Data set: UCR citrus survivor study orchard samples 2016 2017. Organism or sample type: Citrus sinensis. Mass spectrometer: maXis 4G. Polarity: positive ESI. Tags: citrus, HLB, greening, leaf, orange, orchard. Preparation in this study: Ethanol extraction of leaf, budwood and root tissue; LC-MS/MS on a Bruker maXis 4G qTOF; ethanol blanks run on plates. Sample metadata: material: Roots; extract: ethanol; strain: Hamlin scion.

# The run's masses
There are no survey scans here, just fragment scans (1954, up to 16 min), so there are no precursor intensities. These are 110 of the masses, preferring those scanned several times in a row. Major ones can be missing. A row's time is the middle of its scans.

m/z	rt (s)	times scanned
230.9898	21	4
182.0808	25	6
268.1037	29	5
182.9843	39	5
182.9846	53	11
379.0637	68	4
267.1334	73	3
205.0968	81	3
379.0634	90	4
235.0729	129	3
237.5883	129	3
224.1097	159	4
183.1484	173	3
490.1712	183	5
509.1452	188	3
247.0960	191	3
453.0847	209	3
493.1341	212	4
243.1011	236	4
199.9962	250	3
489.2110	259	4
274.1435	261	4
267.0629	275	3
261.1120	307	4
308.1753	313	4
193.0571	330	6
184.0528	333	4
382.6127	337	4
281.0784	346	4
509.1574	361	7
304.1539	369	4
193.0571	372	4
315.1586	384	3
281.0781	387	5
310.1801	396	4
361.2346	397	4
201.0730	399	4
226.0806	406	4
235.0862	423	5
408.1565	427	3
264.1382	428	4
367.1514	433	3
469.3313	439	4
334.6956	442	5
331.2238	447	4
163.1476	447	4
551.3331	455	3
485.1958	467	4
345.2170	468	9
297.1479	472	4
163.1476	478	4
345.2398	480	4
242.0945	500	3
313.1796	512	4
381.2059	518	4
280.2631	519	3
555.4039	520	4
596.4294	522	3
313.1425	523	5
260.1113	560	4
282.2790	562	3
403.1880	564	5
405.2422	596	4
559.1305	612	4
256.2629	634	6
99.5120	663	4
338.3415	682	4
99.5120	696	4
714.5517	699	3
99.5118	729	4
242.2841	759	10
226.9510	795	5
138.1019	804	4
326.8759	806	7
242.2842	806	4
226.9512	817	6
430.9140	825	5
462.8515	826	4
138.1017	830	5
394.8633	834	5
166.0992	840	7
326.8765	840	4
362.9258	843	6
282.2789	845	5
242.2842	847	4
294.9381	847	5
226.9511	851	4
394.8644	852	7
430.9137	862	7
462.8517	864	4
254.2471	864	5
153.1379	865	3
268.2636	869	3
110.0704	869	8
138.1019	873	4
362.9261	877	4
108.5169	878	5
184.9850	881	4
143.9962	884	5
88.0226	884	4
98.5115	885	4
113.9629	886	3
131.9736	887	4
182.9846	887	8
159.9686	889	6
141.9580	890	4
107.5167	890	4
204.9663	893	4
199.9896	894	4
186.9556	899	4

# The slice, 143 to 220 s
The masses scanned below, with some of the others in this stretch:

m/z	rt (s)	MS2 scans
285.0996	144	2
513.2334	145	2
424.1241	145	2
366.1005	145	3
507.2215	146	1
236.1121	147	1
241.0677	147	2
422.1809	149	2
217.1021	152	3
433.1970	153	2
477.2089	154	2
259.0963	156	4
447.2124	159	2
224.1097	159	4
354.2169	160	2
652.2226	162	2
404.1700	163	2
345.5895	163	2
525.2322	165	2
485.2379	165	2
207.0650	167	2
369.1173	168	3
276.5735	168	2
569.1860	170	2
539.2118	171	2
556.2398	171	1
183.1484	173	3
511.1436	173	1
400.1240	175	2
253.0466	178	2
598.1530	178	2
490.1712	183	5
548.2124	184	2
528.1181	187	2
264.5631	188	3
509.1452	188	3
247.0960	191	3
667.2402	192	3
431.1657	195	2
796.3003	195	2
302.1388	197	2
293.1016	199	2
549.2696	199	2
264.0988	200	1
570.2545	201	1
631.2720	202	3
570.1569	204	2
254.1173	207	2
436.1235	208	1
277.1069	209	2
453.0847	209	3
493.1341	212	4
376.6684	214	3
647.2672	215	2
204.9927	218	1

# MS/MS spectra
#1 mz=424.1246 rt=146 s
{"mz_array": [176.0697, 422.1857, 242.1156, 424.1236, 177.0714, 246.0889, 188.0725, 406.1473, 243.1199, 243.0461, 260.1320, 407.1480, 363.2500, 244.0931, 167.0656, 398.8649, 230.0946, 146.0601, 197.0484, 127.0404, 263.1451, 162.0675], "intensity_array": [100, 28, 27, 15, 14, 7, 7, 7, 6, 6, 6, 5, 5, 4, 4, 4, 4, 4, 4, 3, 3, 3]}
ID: Likely formula C19H21NO10 ([M+H]+, ion C19H22NO10+). This scan alone may not settle the call. (p = 0.83).
Annotated peaks:
- 424.1236 C19H22NO10+ (precursor)
- 242.1156 C15H16NO2+
- 176.0697 C10H10NO2+
Candidates for C19H21NO10 [M+H]+, with the chance of each:
- 13% Cn1c(=O)cc(OC2OC(COC(=O)CC(=O)O)C(O)C(O)C2O)c2ccccc21 (in silico)
- 87% other

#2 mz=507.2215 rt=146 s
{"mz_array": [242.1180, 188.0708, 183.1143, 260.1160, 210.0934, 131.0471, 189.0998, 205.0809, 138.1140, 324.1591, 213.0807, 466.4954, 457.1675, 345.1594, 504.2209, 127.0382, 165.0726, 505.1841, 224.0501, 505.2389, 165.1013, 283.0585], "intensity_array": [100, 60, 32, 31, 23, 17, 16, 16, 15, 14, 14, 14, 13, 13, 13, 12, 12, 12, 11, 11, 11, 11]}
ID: Best ion formula, uncertain: C21H35N2O12+. This scan alone may not settle the call. (p = 0.80).
Annotated peaks:
- 324.1591 C20H22NO3+
- 242.1180 C15H16NO2+
- 205.0809 C7H13N2O5+
- 188.0708 C11H10NO2+
- 165.1013 C9H13N2O+
- 127.0382 C6H7O3+

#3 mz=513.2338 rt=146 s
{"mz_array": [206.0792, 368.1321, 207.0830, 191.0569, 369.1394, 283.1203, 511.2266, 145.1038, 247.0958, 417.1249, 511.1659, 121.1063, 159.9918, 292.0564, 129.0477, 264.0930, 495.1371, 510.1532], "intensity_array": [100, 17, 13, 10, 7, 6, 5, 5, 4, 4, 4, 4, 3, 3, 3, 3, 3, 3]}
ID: Likely formula C25H36O11 ([M+H]+, ion C25H37O11+). This scan alone may not settle the call. (p = 0.79).
Annotated peaks:
- 369.1394 C14H25O11+
- 247.0958 C14H15O4+

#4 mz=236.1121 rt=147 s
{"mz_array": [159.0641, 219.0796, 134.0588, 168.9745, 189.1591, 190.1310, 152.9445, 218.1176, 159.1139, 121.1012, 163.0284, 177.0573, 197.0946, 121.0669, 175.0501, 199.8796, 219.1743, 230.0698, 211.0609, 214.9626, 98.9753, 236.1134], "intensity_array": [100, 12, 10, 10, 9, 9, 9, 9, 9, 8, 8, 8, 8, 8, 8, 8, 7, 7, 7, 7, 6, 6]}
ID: [M+NH4]+ of C9H14O6, probably triacetin, CC(=O)OCC(COC(C)=O)OC(C)=O. This scan alone may not settle the call. (p = 0.83).
Annotated peaks:
- 236.1134 C9H18NO6+ (precursor)
- 159.0641 C7H11O4+
Candidates for C9H14O6 [M+NH4]+, with the chance of each:
- 83% triacetin, CC(=O)OCC(COC(C)=O)OC(C)=O
- 17% other

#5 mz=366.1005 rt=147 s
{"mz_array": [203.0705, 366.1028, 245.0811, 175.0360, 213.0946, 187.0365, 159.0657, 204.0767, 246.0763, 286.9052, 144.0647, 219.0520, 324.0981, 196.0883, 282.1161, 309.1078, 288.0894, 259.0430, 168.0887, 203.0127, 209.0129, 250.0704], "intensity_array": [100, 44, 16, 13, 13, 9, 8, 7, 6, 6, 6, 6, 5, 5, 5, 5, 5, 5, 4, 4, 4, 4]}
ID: The ion is C17H20NO6S+. (p = 0.96). Likely class: Coumarins and derivatives. This scan alone may not settle the call.
Annotated peaks:
- 366.1028 C17H20NO6S+ (precursor)
- 282.1161 C14H20NO3S+
- 259.0430 C14H11O3S+
- 246.0763 C13H12NO4+
- 245.0811 C14H13O4+
- 213.0946 C11H17O2S+
- 209.0129 C6H9O6S+
- 203.0705 C12H11O3+
- 159.0657 C7H11O4+
- 144.0647 C6H10NO3+

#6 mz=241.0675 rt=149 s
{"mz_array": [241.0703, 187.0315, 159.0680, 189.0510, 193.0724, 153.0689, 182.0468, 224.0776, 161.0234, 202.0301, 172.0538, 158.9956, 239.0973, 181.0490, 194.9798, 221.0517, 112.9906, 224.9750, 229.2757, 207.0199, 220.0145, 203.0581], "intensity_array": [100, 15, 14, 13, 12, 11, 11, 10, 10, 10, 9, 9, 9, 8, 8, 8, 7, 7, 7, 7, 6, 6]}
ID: Elutes with scan 4, and together they fit one molecule, C9H14O6, as [M+NH4]+ there and [M+Na]+ here. The ion is then C9H14NaO6+.

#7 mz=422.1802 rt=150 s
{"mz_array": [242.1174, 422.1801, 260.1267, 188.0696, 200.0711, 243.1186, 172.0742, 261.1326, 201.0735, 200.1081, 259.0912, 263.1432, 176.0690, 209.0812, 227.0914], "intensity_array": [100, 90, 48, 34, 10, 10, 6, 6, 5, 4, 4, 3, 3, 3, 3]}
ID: Likely formula C21H27NO8 ([M+H]+, ion C21H28NO8+). (p = 0.96). Likely class: Quinolines and derivatives.
Annotated peaks:
- 422.1801 C21H28NO8+ (precursor)
- 260.1267 C15H18NO3+
- 242.1174 C15H16NO2+
- 200.1081 C13H14NO+
- 200.0711 C12H10NO2+
- 188.0696 C11H10NO2+
- 172.0742 C11H10NO+

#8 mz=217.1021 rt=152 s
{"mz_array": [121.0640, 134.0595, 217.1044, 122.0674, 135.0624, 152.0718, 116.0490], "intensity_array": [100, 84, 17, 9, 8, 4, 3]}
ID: Formula candidates: C9H17N2O2S+, score 0.31.

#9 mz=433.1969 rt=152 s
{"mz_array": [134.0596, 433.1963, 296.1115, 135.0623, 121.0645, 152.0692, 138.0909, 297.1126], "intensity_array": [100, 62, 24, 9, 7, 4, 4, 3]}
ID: Likely formula C22H28N2O7 ([M+H]+, ion C22H29N2O7+). (p = 0.99). Likely class: Benzene and substituted derivatives.
Annotated peaks:
- 433.1963 C22H29N2O7+ (precursor)
- 296.1115 C14H18NO6+
- 152.0692 C8H10NO2+
- 138.0909 C8H12NO+
- 134.0596 C8H8NO+
- 121.0645 C8H9O+
Candidates for C22H28N2O7 [M+H]+, with the chance of each:
- 19% CNc1ccccc1C(=O)OCC1OC(Oc2ccc(CCN)cc2)C(O)C(O)C1O (in silico)
- 81% other

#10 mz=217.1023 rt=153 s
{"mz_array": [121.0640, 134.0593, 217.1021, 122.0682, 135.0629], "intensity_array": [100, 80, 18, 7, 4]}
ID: Formula candidates: C9H17N2O2S+, score 0.30.

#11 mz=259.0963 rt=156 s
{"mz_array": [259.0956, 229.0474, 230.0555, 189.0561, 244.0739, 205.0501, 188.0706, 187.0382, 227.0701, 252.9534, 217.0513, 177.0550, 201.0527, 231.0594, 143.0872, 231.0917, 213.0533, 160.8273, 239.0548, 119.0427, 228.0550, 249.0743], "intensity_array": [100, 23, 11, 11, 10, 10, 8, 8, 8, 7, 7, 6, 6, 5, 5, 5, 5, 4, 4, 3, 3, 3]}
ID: The ion is C15H15O4+.

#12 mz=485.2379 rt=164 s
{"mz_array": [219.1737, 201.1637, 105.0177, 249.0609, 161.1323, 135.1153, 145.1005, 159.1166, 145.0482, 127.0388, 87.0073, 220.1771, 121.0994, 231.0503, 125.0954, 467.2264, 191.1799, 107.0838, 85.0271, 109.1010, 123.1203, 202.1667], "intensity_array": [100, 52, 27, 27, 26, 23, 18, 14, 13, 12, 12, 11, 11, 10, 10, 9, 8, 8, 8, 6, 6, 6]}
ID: The ion is C24H37O10+. (p = 0.99). Likely class: Prenol lipids.
Annotated peaks:
- 467.2264 C24H35O9+
- 249.0609 C9H13O8+
- 231.0503 C9H11O7+
- 219.1737 C15H23O+
- 201.1637 C15H21+
- 191.1799 C14H23+
- 161.1323 C12H17+
- 159.1166 C12H15+
- 145.1005 C11H13+
- 145.0482 C6H9O4+
- 135.1153 C10H15+
- 127.0388 C6H7O3+
- 125.0954 C8H13O+
- 109.1010 C8H13+
- 105.0177 C3H5O4+
- 87.0073 C3H3O3+
- 85.0271 C4H5O2+

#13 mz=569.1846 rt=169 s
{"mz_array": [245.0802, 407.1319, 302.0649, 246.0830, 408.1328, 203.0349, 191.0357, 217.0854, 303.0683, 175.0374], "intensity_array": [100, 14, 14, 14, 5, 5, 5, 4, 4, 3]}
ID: Likely formula C26H32O14 ([M+H]+, ion C26H33O14+). (p = 0.91).
Annotated peaks:
- 407.1319 C20H23O9+
- 245.0802 C14H13O4+
- 217.0854 C13H13O3+
- 203.0349 C11H7O4+

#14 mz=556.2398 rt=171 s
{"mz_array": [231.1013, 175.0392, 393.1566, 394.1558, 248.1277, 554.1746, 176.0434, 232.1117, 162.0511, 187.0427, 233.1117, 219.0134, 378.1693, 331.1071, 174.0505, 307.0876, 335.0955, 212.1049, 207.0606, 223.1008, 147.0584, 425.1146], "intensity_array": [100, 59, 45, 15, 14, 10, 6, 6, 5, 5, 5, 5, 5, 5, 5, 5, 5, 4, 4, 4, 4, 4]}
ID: The ion is C26H38NO12+. (p = 0.94).
Annotated peaks:
- 378.1693 C23H24NO4+
- 335.0955 C13H19O10+
- 307.0876 C8H19O12+
- 248.1277 C14H18NO3+
- 232.1117 C17H14N+
- 231.1013 C14H15O3+
- 219.0134 C7H7O8+
- 212.1049 C14H14NO+
- 175.0392 C10H7O3+

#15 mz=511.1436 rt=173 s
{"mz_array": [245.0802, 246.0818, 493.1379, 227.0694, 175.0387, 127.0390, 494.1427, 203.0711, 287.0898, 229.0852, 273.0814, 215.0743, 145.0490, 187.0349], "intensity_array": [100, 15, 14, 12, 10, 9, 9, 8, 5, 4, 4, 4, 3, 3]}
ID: Likely formula C23H26O13 ([M+H]+, ion C23H27O13+). (p = 0.94). Likely class: Coumarins and derivatives.
Annotated peaks:
- 287.0898 C16H15O5+
- 273.0814 C8H17O10+
- 245.0802 C14H13O4+
- 229.0852 C14H13O3+
- 227.0694 C14H11O3+
- 203.0711 C12H11O3+
- 175.0387 C10H7O3+
- 127.0390 C6H7O3+
Candidates for C23H26O13 [M+H]+, with the chance of each:
- 14% CC1(C)Oc2ccc3ccc(=O)oc3c2C(O)C1OC1OC(COC(=O)CC(=O)O)C(O)C(O)C1O (in silico)
- 86% other

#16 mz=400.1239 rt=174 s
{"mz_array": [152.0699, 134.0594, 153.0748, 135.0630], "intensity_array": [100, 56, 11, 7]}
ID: Likely formula C17H21NO10 ([M+H]+, ion C17H22NO10+). (p = 0.95).
Annotated peaks:
- 152.0699 C8H10NO2+
- 134.0594 C8H8NO+
Candidates for C17H21NO10 [M+H]+, with the chance of each:
- 14% CNc1ccccc1C(=O)OC1OC(COC(=O)CC(=O)O)C(O)C(O)C1O (in silico)
- 86% other

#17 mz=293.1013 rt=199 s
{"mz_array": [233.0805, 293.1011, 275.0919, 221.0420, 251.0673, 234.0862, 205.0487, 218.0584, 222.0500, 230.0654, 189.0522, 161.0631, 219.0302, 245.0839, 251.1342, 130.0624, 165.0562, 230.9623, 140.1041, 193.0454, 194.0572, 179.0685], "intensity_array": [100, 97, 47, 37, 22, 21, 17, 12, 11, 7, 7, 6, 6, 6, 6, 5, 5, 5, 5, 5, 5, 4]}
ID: Likely formula C15H16O6 ([M+H]+, ion C15H17O6+). (p = 0.95). Likely class: Coumarins and derivatives.
Annotated peaks:
- 293.1011 C15H17O6+ (precursor)
- 275.0919 C15H15O5+
- 233.0805 C13H13O4+
- 219.0302 C11H7O5+
- 205.0487 C11H9O4+
- 179.0685 C10H11O3+
Candidates for C15H16O6 [M+H]+, with the chance of each:
- 32% Grandmarin, COc1cc2c(c3oc(=O)ccc13)C(O)C(O)C(C)(C)O2
- 68% other

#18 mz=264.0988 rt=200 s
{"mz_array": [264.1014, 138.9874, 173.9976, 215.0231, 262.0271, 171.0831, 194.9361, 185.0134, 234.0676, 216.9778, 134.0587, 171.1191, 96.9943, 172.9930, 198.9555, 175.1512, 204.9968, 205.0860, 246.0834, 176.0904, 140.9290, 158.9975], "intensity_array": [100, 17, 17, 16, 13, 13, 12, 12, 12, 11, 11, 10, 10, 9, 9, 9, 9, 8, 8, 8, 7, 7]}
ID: The ion is C15H15NNaO2+. This ion alone may not settle the call. Much of the strong signal is not assigned to this ion.

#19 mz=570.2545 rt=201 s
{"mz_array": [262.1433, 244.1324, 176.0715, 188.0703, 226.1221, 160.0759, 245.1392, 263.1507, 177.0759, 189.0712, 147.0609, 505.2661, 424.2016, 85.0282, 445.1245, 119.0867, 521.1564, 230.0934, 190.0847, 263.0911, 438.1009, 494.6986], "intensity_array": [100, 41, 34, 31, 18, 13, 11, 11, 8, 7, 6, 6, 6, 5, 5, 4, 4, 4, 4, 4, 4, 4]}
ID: Likely formula C27H39NO12 ([M+H]+, ion C27H40NO12+). (p = 0.94).
Annotated peaks:
- 262.1433 C15H20NO3+
- 245.1392 C12H21O5+
- 244.1324 C15H18NO2+
- 226.1221 C15H16NO+
- 188.0703 C11H10NO2+
- 176.0715 C10H10NO2+
- 160.0759 C10H10NO+
- 119.0867 C9H11+
- 85.0282 C4H5O2+

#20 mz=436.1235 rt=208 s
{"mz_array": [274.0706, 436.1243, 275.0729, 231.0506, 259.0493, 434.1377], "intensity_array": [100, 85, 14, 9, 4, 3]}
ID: Likely formula C20H21NO10 ([M+H]+, ion C20H22NO10+). (p = 0.91).
Annotated peaks:
- 436.1243 C20H22NO10+ (precursor)
- 274.0706 C14H12NO5+
- 231.0506 C9H11O7+

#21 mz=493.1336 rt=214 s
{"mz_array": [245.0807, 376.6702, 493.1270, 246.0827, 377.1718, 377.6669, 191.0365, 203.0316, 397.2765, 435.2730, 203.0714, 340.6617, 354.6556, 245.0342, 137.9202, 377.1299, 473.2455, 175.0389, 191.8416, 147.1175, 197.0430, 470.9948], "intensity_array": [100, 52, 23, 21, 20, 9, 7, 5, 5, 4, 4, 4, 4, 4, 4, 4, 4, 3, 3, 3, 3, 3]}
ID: The ion is C23H25O12+. (p = 0.94).
Annotated peaks:
- 245.0807 C14H13O4+
- 203.0714 C12H11O3+

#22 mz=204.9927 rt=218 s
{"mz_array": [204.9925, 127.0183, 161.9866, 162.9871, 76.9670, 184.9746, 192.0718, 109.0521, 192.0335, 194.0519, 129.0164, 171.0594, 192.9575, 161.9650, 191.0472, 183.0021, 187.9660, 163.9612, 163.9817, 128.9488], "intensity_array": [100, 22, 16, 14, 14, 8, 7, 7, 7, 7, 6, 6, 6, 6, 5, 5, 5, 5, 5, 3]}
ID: [M+H]+ of C7H6Cl2N2O; best candidate, uncertain: NC(=O)Nc1ccc(Cl)c(Cl)c1.

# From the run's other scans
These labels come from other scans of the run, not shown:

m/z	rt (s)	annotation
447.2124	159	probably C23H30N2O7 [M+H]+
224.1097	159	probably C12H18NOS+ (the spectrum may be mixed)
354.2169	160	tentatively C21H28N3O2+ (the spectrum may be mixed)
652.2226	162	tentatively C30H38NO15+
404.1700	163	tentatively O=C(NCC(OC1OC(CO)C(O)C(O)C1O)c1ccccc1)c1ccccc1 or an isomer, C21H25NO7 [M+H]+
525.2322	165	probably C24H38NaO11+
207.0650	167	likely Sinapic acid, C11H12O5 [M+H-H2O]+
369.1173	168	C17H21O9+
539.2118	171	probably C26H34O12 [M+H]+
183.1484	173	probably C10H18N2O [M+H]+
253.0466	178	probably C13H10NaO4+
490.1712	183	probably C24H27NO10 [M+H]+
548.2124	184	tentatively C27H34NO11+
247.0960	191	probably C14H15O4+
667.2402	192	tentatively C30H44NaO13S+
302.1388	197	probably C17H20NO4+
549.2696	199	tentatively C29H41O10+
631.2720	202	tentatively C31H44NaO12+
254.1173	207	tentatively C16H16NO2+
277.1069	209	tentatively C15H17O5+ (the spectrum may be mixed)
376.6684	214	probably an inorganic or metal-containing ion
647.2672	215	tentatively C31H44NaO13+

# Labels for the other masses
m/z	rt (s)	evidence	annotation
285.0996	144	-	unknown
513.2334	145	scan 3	probably C25H36O11 [M+H]+
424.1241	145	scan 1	probably C19H21NO10 [M+H]+
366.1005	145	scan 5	probably C17H20NO6S+
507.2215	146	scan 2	tentatively C21H35N2O12+
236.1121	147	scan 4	likely triacetin, C9H14O6 [M+NH4]+
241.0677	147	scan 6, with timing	probably [M+Na]+ of the molecule that gives 236.1121 (likely triacetin)
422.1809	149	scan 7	probably C21H27NO8 [M+H]+
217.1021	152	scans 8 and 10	unknown
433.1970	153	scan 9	probably C22H28N2O7 [M+H]+
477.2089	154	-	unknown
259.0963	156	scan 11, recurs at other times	probably C15H15O4+ (perhaps background, or a peak's tail)
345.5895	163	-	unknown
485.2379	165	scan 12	C24H37O10+
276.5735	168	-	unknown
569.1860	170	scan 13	probably C26H32O14 [M+H]+
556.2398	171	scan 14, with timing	probably [M+NH4]+ of the molecule that gives 539.2118 (C26H34O12)
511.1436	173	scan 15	probably C23H26O13 [M+H]+
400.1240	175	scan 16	probably C17H21NO10 [M+H]+
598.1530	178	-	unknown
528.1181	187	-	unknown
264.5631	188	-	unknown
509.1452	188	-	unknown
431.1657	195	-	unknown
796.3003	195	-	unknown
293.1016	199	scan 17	probably C15H16O6 [M+H]+
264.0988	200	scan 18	probably C15H15NNaO2+ (the spectrum may be mixed)
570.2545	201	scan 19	probably C27H39NO12 [M+H]+
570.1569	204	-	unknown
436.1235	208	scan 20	probably C20H21NO10 [M+H]+
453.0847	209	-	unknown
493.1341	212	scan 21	C23H25O12+
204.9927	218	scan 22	tentatively NC(=O)Nc1ccc(Cl)c(Cl)c1, C7H6Cl2N2O [M+H]+

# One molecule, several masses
- At 147 s, 2 masses probably come from one molecule, likely triacetin (C9H14O6): 236.1121 [M+NH4]+ and 241.0677 [M+Na]+.
- At 171 s, 2 masses probably come from one molecule, C26H34O12: 539.2118 [M+H]+ and 556.2398 [M+NH4]+.